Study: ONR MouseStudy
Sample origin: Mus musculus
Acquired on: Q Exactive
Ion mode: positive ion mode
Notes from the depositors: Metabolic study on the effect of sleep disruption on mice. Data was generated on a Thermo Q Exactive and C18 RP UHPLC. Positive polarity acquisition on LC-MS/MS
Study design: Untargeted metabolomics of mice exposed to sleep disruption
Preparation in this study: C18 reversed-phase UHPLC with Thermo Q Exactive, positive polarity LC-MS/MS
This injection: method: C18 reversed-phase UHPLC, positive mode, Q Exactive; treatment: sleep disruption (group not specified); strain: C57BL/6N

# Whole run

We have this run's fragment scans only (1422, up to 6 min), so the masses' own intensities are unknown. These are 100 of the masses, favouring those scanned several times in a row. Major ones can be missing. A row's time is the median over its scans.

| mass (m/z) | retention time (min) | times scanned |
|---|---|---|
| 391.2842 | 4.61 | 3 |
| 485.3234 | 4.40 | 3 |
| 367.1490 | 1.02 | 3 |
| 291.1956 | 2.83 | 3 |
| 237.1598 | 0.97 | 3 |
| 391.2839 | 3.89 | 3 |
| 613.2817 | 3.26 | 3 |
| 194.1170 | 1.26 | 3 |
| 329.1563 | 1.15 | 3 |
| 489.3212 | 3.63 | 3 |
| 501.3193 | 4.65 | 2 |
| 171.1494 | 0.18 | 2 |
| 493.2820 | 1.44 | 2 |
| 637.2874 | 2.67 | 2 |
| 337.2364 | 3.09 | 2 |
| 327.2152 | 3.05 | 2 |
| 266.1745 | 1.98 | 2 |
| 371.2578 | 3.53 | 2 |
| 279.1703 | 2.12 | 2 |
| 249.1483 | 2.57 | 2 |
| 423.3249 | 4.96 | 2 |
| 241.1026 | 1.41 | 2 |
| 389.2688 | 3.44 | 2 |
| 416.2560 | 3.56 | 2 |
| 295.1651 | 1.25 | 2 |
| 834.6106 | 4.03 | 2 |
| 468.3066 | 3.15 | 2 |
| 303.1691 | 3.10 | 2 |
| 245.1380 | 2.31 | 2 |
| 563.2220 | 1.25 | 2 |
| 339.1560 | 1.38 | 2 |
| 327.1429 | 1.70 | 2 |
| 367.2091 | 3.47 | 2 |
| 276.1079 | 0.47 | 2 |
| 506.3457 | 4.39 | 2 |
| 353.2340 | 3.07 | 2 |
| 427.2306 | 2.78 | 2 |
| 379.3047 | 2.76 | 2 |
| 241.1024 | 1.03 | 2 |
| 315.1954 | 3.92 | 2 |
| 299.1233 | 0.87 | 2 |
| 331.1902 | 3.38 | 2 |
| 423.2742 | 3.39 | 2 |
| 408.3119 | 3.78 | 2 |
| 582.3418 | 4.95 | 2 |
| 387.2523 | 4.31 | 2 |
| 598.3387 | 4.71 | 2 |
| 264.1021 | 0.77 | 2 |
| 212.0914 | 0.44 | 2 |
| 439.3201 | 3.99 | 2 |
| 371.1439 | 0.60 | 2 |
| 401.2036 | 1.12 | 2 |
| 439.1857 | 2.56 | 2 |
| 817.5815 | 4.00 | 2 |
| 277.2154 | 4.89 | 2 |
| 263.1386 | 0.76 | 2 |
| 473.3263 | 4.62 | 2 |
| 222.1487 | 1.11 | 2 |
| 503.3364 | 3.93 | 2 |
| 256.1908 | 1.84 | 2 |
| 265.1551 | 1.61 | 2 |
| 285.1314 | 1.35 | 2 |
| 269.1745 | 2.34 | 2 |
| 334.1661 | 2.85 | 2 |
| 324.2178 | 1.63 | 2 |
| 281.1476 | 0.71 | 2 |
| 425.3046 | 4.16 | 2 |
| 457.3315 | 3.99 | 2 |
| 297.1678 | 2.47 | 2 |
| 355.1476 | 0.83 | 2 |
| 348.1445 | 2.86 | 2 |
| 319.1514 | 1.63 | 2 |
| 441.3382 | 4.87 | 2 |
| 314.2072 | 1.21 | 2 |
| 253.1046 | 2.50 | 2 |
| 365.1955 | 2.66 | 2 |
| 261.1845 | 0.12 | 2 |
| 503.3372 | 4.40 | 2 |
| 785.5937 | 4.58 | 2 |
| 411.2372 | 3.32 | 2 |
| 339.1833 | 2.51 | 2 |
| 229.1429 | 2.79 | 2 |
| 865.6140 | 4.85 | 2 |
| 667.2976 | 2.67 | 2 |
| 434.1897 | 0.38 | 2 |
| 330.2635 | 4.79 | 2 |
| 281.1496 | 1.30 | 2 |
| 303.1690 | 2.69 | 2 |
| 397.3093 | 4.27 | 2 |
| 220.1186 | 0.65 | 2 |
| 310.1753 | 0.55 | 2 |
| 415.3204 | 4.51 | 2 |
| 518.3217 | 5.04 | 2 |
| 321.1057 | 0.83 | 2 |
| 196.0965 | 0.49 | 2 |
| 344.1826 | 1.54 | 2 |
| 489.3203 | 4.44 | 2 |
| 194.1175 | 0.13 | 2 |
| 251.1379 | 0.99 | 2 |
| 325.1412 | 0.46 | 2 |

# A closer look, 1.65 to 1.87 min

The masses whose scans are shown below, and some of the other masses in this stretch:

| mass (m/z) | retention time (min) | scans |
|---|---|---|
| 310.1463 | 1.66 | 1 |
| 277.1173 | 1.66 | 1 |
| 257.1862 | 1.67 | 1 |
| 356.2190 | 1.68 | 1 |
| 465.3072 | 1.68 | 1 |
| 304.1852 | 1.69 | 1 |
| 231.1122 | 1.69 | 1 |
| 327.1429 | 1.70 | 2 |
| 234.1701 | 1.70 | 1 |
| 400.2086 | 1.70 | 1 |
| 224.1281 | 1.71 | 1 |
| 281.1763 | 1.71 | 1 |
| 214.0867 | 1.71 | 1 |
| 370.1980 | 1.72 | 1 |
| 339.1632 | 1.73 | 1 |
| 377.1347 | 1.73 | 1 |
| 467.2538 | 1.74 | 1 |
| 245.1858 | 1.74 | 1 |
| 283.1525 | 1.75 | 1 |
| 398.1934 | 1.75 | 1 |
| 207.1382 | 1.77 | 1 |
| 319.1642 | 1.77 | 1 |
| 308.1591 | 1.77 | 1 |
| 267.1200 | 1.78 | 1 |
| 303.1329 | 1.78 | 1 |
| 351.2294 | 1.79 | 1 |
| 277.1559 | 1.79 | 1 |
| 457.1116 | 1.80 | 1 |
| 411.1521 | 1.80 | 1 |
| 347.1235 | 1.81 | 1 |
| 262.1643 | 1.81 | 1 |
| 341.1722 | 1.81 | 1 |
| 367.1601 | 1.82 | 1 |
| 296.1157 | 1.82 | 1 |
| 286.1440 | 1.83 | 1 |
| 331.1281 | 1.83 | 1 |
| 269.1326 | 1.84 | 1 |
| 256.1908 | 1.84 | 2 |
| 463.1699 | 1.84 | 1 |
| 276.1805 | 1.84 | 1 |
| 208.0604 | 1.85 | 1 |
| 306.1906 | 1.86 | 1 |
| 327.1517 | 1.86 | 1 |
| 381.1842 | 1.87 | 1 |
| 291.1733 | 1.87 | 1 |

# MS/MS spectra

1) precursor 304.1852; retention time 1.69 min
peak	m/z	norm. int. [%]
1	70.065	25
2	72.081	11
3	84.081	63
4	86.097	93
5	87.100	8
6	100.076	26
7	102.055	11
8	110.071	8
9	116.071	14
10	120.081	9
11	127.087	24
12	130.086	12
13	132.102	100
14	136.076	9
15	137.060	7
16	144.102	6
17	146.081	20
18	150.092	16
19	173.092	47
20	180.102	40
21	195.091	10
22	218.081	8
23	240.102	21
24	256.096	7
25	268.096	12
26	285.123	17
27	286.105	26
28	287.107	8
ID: Best ion formula, uncertain: C13H26N3O5+. Another ion of the same compound would help confirm this. Estimated probability 0.82.
Fragment ions:
  70.065: C4H8N+
  72.081: C4H10N+
  84.081: C5H10N+
  86.097: C5H12N+
  100.076: C5H10NO+
  102.055: C4H8NO2+
  110.071: C5H8N3+ loss of C8H18O5
  116.071: C5H10NO2+ loss of C8H16N2O3
  120.081: C8H10N+
  127.087: C6H11N2O+ loss of C7H15NO4
  130.086: C6H12NO2+ loss of C7H14N2O3
  132.102: C6H14NO2+ loss of C7H12N2O3
  136.076: C8H10NO+
  137.060: C8H9O2+
  144.102: C7H14NO2+ loss of C6H12N2O3
  146.081: C6H12NO3+ loss of C7H14N2O2
  150.092: C9H12NO+
  173.092: C7H13N2O3+ loss of C6H13NO2
  180.102: C10H14NO2+

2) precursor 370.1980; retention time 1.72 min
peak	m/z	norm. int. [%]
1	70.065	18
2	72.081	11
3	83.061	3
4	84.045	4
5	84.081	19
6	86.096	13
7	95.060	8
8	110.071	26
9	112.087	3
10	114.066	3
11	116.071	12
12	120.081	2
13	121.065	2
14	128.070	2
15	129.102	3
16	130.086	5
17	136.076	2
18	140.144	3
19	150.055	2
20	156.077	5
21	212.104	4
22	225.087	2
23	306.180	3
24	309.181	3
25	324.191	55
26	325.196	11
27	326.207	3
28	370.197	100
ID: C17H28N3O6+; most likely C17H27N3O6 as [M+H]+. No structure assigned. Estimated probability 0.81. Class: Carboxylic acids and derivatives. This scan alone may not settle the call.
Fragment ions:
  70.065: C4H8N+
  72.081: C4H10N+
  83.061: C4H7N2+
  84.045: C4H6NO+
  84.081: C5H10N+
  86.096: C5H12N+
  95.060: C5H7N2+
  110.071: C5H8N3+
  112.087: C5H10N3+
  114.066: C4H8N3O+
  116.071: C5H10NO2+
  120.081: C8H10N+
  121.065: C8H9O+
  129.102: C6H13N2O+
  130.086: C6H12NO2+
  140.144: C9H18N+
  156.077: C6H10N3O2+
  212.104: C9H14N3O3+ loss of C8H14O3
  306.180: C16H24N3O3+ loss of CH2O2 + H2O
  309.181: C16H25N2O4+ loss of CH3NO2
  324.191: C16H26N3O4+ loss of CH2O2
  326.207: C16H28N3O4+ loss of CO2
  370.197: C17H28N3O6+ precursor
Possible structures for C17H27N3O6 [M+H]+ (probability):
  0.07 O=C(O)CCCCCCCCC(O)C(=O)NC(Cc1cnc[nH]1)C(=O)O (in silico)
  0.04 O=C(O)CCCCCCCC(O)CC(=O)NC(Cc1cnc[nH]1)C(=O)O (in silico)
  0.89 none of these

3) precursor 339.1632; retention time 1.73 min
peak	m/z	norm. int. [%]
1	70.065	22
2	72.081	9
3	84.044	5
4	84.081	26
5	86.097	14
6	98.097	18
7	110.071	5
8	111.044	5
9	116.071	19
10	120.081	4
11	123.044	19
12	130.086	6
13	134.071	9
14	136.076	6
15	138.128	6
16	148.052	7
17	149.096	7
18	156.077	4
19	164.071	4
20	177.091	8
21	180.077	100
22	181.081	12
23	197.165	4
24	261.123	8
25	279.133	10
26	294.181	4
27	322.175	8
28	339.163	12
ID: By mass alone: 138.128 C9H16N+, 134.071 C7H8N3+, 116.071 C5H10NO2+, 98.097 C6H12N+, 86.097 C5H12N+, 84.081 C5H10N+, 72.081 C4H10N+, 70.065 C4H8N+. No confident formula. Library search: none.

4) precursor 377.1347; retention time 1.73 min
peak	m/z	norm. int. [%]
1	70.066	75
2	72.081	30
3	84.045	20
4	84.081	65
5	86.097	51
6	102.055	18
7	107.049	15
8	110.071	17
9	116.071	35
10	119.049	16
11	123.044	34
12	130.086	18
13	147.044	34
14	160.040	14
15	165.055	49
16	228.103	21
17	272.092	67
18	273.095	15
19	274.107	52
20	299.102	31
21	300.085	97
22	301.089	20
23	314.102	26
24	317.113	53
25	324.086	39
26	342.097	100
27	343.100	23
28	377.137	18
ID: Mass differences fit H2O + NH3 to 342.097, C2H4O2 to 317.113. By mass alone: 116.071 C5H10NO2+, 107.049 C7H7O+, 102.055 C4H8NO2+, 86.097 C5H12N+, 84.081 C5H10N+, 84.045 C4H6NO+, 72.081 C4H10N+, 70.066 C4H8N+. Tentative formulas, best first: C18H21N2O7+, score 0.23. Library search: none.

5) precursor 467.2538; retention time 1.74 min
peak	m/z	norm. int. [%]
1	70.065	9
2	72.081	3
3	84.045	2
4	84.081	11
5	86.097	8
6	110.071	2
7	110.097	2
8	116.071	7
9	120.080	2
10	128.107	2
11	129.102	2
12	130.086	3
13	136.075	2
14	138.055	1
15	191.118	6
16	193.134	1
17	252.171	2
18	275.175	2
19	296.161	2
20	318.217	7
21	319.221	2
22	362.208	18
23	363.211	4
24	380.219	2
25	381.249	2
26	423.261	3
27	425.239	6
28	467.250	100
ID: By mass alone: 120.080 C8H10N+, 116.071 C5H10NO2+, 110.097 C7H12N+, 86.097 C5H12N+, 84.081 C5H10N+, 84.045 C4H6NO+, 72.081 C4H10N+, 70.065 C4H8N+. No confident formula. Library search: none.

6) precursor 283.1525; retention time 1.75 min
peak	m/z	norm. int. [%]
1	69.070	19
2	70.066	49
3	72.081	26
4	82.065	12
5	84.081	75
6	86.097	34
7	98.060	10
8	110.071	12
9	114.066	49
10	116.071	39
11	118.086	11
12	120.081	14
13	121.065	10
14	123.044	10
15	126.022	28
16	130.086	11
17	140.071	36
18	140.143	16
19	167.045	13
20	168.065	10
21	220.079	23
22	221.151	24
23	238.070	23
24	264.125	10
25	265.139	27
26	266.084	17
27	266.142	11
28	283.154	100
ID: By mass alone: 140.143 C9H18N+, 120.081 C8H10N+, 118.086 C5H12NO2+, 116.071 C5H10NO2+, 110.071 C5H8N3+, 86.097 C5H12N+, 84.081 C5H10N+, 82.065 C5H8N+, 72.081 C4H10N+, 70.066 C4H8N+, 69.070 C5H9+. Tentative formulas, best first: C11H19N6O3+, score 0.28. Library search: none.

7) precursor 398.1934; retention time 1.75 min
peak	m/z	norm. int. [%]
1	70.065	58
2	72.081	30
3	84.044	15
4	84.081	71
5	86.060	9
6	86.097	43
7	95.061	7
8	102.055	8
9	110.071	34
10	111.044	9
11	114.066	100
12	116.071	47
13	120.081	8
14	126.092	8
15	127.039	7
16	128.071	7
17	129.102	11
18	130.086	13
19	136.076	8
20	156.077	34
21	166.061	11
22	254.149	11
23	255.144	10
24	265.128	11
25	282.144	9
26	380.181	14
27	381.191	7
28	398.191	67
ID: Best ion formula, uncertain: C18H28N3O7+. This scan alone may not settle the call. Estimated probability 0.55.
Fragment ions:
  70.065: C4H8N+
  72.081: C4H10N+
  84.044: C4H6NO+
  84.081: C5H10N+
  86.060: C4H8NO+
  86.097: C5H12N+
  95.061: C5H7N2+
  102.055: C4H8NO2+
  110.071: C5H8N3+
  111.044: C6H7O2+
  114.066: C4H8N3O+
  116.071: C5H10NO2+
  120.081: C8H10N+
  126.092: C7H12NO+
  127.039: C6H7O3+
  128.071: C6H10NO2+
  129.102: C6H13N2O+
  130.086: C6H12NO2+
  136.076: C8H10NO+
  156.077: C6H10N3O2+
  166.061: C7H8N3O2+
  254.149: C12H20N3O3+ loss of C6H8O4
  255.144: C10H23O7+ loss of C8H5N3
  265.128: C11H21O7+ loss of C7H7N3
  282.144: C13H20N3O4+ loss of C5H8O3
  380.181: C18H26N3O6+ loss of H2O
  398.191: C18H28N3O7+ precursor

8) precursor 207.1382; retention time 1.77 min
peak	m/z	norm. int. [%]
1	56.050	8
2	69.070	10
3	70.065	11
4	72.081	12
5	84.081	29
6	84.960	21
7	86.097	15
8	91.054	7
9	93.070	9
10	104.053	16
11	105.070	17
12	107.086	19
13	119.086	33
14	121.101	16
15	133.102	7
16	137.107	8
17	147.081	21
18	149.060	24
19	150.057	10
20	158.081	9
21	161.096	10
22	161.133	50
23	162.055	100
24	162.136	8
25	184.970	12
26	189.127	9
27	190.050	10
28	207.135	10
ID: Mass differences fit CH2O2 to 161.133. By mass alone: 161.133 C12H17+, 137.107 C8H13N2+, 119.086 C9H11+, 107.086 C8H11+, 105.070 C8H9+, 93.070 C7H9+, 91.054 C7H7+, 86.097 C5H12N+, 84.081 C5H10N+, 72.081 C4H10N+, 70.065 C4H8N+, 69.070 C5H9+, 56.050 C3H6N+. No confident formula. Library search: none.

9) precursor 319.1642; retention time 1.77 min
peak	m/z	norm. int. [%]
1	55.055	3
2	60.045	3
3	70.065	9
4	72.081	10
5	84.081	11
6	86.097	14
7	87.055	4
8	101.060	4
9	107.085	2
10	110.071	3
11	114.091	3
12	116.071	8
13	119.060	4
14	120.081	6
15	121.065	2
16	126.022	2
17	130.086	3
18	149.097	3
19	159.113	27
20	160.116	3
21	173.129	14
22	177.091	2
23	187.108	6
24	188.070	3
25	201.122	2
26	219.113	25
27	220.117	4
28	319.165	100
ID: C17H23N2O4+; most likely C17H22N2O4 as [M+H]+. No structure assigned. This scan alone may not settle the call. Estimated probability 0.71.
Fragment ions:
  55.055: C4H7+
  60.045: C2H6NO+
  70.065: C4H8N+
  72.081: C4H10N+
  84.081: C5H10N+
  86.097: C5H12N+
  87.055: C3H7N2O+
  101.060: C5H9O2+
  107.085: C8H11+
  114.091: C6H12NO+
  116.071: C5H10NO2+
  119.060: C7H7N2+
  120.081: C8H10N+ loss of C9H13NO4
  121.065: C8H9O+ loss of C9H14N2O3
  130.086: C6H12NO2+ loss of C11H11NO2
  149.097: C10H13O+ loss of C7H10N2O3
  159.113: C7H15N2O2+ loss of C10H8O2
  173.129: C8H17N2O2+ loss of C9H6O2
  177.091: C11H13O2+ loss of C6H10N2O2
  187.108: C8H15N2O3+ loss of C9H8O
  188.070: C11H10NO2+ loss of C6H13NO2
  201.122: C9H17N2O3+ loss of C8H6O
  219.113: C12H15N2O2+ loss of C5H8O2
  319.165: C17H23N2O4+ precursor

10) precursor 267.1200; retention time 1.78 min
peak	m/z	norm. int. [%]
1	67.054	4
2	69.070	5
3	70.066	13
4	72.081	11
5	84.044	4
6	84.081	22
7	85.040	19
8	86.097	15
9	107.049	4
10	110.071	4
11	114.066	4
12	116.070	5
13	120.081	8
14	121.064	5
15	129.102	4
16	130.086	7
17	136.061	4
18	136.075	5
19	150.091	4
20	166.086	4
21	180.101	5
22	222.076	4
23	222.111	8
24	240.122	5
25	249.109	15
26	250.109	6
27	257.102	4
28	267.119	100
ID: Mass differences fit H2O to 249.109. Tentative formulas, best first: C10H15N6O3+, score 0.84. If right, neutral C10H14N6O3, [M+H]+. Assuming C10H15N6O3+: peaks explained: 249.109 C10H13N6O2+, 136.061 C5H6N5+, 130.086 C6H12NO2+, 129.102 C6H13N2O+, 116.070 C5H10NO2+, 114.066 C4H8N3O+, 110.071 C5H8N3+, 86.097 C5H12N+, 85.040 C3H5N2O+, 84.081 C5H10N+, 84.044 C4H6NO+, 72.081 C4H10N+, 70.066 C4H8N+, 69.070 C5H9+, 67.054 C5H7+. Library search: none.

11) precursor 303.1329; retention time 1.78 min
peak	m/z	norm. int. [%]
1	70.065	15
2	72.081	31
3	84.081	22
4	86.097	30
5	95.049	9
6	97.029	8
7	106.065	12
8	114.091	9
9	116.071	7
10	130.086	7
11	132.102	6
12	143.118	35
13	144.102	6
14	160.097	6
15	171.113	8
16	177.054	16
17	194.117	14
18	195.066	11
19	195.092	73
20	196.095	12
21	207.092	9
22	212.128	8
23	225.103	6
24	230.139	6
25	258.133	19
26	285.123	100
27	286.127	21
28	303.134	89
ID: Tentatively Aspergillspin B, OCC(O)C(O)CC(O)c1nccc2c1[nH]c1ccccc12 (C16H18N2O4, [M+H]+). Estimated probability 0.50.
Fragment ions:
  70.065: C4H8N+
  72.081: C4H10N+
  84.081: C5H10N+
  86.097: C5H12N+
  95.049: C6H7O+
  97.029: C5H5O2+
  106.065: C7H8N+ loss of C9H11NO4
  114.091: C6H12NO+ loss of C10H7NO3
  116.071: C5H10NO2+ loss of C11H9NO2
  130.086: C6H12NO2+ loss of C10H7NO2
  132.102: C6H14NO2+ loss of C10H5NO2
  144.102: C7H14NO2+ loss of C9H5NO2
  160.097: C7H14NO3+ loss of C9H5NO
  171.113: C8H15N2O2+ loss of C8H4O2
  177.054: C10H9O3+ loss of C6H10N2O
  194.117: C11H16NO2+ loss of C5H3NO2
  195.066: C10H11O4+ loss of C6H8N2
  195.092: C13H11N2+ loss of C3H8O4
  207.092: C14H11N2+
  225.103: C14H13N2O+ loss of C2H6O3
  285.123: C16H17N2O3+ loss of H2O
  303.134: C16H19N2O4+ precursor
Possible structures for C16H18N2O4 [M+H]+ (probability):
  0.50 Aspergillspin B, OCC(O)C(O)CC(O)c1nccc2c1[nH]c1ccccc12
  0.50 none of these

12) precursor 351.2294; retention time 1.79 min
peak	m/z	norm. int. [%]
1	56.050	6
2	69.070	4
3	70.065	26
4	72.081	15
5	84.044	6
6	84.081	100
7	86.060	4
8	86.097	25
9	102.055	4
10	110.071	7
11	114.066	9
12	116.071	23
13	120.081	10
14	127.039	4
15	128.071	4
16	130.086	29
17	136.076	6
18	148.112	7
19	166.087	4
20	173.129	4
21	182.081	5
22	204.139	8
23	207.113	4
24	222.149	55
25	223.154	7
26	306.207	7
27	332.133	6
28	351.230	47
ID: Best ion formula, uncertain: C19H31N2O4+. This scan alone may not settle the call. Estimated probability 0.62.
Fragment ions:
  56.050: C3H6N+
  69.070: C5H9+
  70.065: C4H8N+
  72.081: C4H10N+
  84.044: C4H6NO+
  84.081: C5H10N+
  86.060: C4H8NO+
  86.097: C5H12N+
  102.055: C4H8NO2+
  116.071: C5H10NO2+
  120.081: C8H10N+
  128.071: C6H10NO2+
  130.086: C6H12NO2+
  136.076: C8H10NO+
  148.112: C10H14N+
  182.081: C9H12NO3+ loss of C10H19NO
  204.139: C13H18NO+ loss of C6H13NO3
  207.113: C11H15N2O2+ loss of C8H16O2
  222.149: C13H20NO2+ loss of C6H11NO2
  306.207: C18H28NO3+ loss of CH3NO
  351.230: C19H31N2O4+ precursor

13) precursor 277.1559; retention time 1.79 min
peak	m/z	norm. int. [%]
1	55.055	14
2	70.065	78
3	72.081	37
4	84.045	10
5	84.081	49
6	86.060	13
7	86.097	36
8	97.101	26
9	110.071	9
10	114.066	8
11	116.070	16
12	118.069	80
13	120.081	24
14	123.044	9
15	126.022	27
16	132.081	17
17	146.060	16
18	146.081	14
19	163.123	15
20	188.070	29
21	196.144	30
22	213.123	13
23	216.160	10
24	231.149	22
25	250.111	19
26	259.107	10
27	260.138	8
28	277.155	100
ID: By mass alone: 163.123 C10H15N2+, 146.081 C6H12NO3+, 132.081 C9H10N+, 120.081 C8H10N+, 116.070 C5H10NO2+, 97.101 C7H13+, 86.097 C5H12N+, 86.060 C4H8NO+, 84.081 C5H10N+, 84.045 C4H6NO+, 72.081 C4H10N+, 70.065 C4H8N+, 55.055 C4H7+. No confident formula. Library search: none.

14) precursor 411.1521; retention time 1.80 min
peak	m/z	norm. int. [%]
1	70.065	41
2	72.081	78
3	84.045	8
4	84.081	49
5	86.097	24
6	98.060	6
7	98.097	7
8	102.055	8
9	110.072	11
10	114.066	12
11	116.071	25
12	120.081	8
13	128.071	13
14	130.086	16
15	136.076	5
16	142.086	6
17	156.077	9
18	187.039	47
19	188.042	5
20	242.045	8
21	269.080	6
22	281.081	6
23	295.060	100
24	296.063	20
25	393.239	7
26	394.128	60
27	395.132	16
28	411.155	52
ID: By mass alone: 130.086 C6H12NO2+, 120.081 C8H10N+, 116.071 C5H10NO2+, 102.055 C4H8NO2+, 98.097 C6H12N+, 86.097 C5H12N+, 84.081 C5H10N+, 84.045 C4H6NO+, 72.081 C4H10N+, 70.065 C4H8N+. Tentative formulas, best first: C20H22F3N2O4+, score 0.09; C14H27N4O8S+, score 0.09. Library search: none.

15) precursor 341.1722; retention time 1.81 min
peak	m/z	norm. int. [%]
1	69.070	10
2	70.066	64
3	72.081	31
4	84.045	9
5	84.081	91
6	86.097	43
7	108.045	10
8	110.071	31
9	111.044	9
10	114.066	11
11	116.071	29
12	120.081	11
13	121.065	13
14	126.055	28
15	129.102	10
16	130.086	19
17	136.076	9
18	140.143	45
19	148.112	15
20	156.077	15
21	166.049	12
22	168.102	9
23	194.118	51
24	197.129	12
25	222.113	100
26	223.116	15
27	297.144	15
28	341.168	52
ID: By mass alone: 148.112 C10H14N+, 140.143 C9H18N+, 126.055 C6H8NO2+, 121.065 C8H9O+, 120.081 C8H10N+, 116.071 C5H10NO2+, 86.097 C5H12N+, 84.081 C5H10N+, 84.045 C4H6NO+, 72.081 C4H10N+, 70.066 C4H8N+, 69.070 C5H9+. No confident formula. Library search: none.

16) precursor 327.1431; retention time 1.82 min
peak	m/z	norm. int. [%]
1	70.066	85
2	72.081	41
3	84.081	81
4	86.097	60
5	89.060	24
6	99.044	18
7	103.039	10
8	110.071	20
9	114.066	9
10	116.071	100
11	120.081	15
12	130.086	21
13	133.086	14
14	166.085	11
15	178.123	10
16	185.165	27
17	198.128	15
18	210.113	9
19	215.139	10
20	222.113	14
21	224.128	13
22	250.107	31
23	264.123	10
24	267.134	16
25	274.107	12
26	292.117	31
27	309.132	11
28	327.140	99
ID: Mass differences fit H2O to 309.132. By mass alone: 120.081 C8H10N+, 116.071 C5H10NO2+, 103.039 C4H7O3+, 89.060 C4H9O2+, 86.097 C5H12N+, 84.081 C5H10N+, 72.081 C4H10N+, 70.066 C4H8N+. No confident formula. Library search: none.

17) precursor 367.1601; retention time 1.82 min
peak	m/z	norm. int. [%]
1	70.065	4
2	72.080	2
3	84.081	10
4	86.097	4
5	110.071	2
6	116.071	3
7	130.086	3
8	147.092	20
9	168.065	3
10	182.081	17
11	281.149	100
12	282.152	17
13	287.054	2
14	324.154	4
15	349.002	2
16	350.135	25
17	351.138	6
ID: Best ion formula, uncertain: C16H23N4O6+. This scan alone may not settle the call. Estimated probability 0.77.
Fragment ions:
  84.081: C5H10N+
  147.092: C9H11N2+
  182.081: C9H12NO3+ loss of C7H11N3O3
  281.149: C14H21N2O4+ loss of C2H2N2O2
  350.135: C16H20N3O6+ loss of NH3

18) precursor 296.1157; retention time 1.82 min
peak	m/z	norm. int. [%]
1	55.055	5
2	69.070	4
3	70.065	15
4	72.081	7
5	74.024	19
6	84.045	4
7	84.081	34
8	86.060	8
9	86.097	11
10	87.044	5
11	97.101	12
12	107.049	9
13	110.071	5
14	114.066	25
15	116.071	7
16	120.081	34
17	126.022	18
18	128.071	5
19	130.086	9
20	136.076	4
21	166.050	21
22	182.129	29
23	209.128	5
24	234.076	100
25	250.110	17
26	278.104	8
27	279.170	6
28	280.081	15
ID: Best ion formula, uncertain: C14H19ClN3O2+. Estimated probability 0.55.
Fragment ions:
  55.055: C4H7+
  69.070: C5H9+
  70.065: C4H8N+
  72.081: C4H10N+
  74.024: C2H4NO2+
  84.045: C4H6NO+
  84.081: C5H10N+
  86.060: C4H8NO+
  86.097: C5H12N+
  87.044: C4H7O2+
  97.101: C7H13+ loss of C7H6ClN3O2
  107.049: C7H7O+ loss of C7H12ClN3O
  110.071: C5H8N3+ loss of C9H11ClO2
  114.066: C4H8N3O+ loss of C10H11ClO
  120.081: C8H10N+ loss of C6H9ClN2O2
  128.071: C6H10NO2+ loss of C8H9ClN2
  130.086: C6H12NO2+ loss of C8H7ClN2
  136.076: C8H10NO+ loss of C6H9ClN2O
  182.129: C9H16N3O+ loss of C5H3ClO
  209.128: C11H17N2O2+ loss of C3H2ClN
  250.110: C13H17ClN3+ loss of CH2O2
  278.104: C14H17ClN3O+ loss of H2O

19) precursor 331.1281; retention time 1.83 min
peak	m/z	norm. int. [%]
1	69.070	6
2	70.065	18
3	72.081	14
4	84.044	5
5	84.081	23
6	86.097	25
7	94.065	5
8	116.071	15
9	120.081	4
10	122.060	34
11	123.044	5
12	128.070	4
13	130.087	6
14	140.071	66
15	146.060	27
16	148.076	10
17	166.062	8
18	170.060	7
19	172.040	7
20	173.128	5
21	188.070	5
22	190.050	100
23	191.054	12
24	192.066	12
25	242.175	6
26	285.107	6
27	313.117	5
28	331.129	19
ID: Best ion formula, uncertain: C17H19N2O5+. Estimated probability 0.50.
Fragment ions:
  69.070: C5H9+
  70.065: C4H8N+
  72.081: C4H10N+
  84.044: C4H6NO+
  84.081: C5H10N+
  86.097: C5H12N+
  94.065: C6H8N+
  116.071: C5H10NO2+
  120.081: C8H10N+
  122.060: C7H8NO+
  123.044: C7H7O2+
  128.070: C6H10NO2+
  130.087: C6H12NO2+
  140.071: C7H10NO2+ loss of C10H9NO3
  146.060: C9H8NO+ loss of C8H11NO4
  148.076: C9H10NO+ loss of C8H9NO4
  170.060: C11H8NO+ loss of C6H11NO4
  172.040: C10H6NO2+ loss of C7H13NO3
  188.070: C11H10NO2+ loss of C6H9NO3
  190.050: C10H8NO3+ loss of C7H11NO2
  192.066: C10H10NO3+ loss of C7H9NO2
  313.117: C17H17N2O4+ loss of H2O
  331.129: C17H19N2O5+ precursor

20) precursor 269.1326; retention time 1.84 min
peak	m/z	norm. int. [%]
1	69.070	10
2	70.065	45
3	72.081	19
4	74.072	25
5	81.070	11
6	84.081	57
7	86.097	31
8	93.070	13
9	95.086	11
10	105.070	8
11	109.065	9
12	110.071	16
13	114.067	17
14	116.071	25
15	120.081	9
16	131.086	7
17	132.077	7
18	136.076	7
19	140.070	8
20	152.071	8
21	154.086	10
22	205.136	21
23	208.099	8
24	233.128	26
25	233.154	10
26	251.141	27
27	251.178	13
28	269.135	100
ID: By mass alone: 152.071 C8H10NO2+, 131.086 C10H11+, 120.081 C8H10N+, 116.071 C5H10NO2+, 109.065 C7H9O+, 105.070 C8H9+, 95.086 C7H11+, 93.070 C7H9+, 86.097 C5H12N+, 84.081 C5H10N+, 81.070 C6H9+, 74.072 C2H8N3+, 72.081 C4H10N+, 70.065 C4H8N+, 69.070 C5H9+. No confident formula. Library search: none.

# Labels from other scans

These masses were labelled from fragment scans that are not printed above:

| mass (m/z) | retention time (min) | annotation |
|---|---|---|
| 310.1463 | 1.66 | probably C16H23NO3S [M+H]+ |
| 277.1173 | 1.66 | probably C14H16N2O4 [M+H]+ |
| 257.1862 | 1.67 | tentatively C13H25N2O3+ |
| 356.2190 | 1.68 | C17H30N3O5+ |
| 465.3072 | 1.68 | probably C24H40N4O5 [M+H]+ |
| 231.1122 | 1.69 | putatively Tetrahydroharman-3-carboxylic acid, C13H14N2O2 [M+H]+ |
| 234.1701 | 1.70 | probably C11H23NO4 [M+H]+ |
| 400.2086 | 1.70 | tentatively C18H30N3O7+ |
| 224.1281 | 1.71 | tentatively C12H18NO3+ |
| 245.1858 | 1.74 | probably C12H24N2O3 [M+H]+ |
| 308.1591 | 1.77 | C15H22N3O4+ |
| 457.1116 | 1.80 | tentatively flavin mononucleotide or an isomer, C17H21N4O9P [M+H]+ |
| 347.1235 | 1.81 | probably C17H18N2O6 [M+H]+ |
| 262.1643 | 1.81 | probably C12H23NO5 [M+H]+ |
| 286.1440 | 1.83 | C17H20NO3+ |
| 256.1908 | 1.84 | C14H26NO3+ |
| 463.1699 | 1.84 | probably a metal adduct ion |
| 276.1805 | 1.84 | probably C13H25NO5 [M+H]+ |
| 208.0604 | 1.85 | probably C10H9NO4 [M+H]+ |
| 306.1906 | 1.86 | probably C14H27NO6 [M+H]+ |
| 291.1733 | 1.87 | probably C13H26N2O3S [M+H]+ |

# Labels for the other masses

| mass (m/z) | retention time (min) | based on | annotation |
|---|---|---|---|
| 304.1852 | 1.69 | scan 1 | tentatively C13H26N3O5+ |
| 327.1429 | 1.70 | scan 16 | unknown |
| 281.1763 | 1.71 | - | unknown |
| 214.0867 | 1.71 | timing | probably [M+H-NH3]+ of the molecule that gives 231.1122 (putatively Tetrahydroharman-3-carboxylic acid) |
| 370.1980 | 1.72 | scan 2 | probably C17H27N3O6 [M+H]+ |
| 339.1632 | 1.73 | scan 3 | unknown |
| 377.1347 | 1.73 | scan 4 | unknown |
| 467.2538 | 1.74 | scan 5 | unknown |
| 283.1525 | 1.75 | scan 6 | unknown |
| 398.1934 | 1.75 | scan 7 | tentatively C18H28N3O7+ |
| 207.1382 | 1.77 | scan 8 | unknown |
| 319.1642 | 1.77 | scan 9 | probably C17H22N2O4 [M+H]+ |
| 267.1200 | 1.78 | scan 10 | unknown |
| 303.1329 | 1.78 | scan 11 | tentatively Aspergillspin B, C16H18N2O4 [M+H]+ |
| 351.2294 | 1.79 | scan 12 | tentatively C19H31N2O4+ |
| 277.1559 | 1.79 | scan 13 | unknown |
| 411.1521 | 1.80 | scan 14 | unknown |
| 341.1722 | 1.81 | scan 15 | unknown |
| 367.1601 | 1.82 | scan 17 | tentatively C16H23N4O6+ |
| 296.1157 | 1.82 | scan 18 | tentatively C14H19ClN3O2+ |
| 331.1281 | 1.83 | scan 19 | tentatively C17H19N2O5+ |
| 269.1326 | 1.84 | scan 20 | unknown |
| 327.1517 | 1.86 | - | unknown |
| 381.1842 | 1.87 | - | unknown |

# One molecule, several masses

- At 1.69 min, 2 masses probably come from one molecule, putatively Tetrahydroharman-3-carboxylic acid (C13H14N2O2): 231.1122 [M+H]+ and 214.0867 [M+H-NH3]+.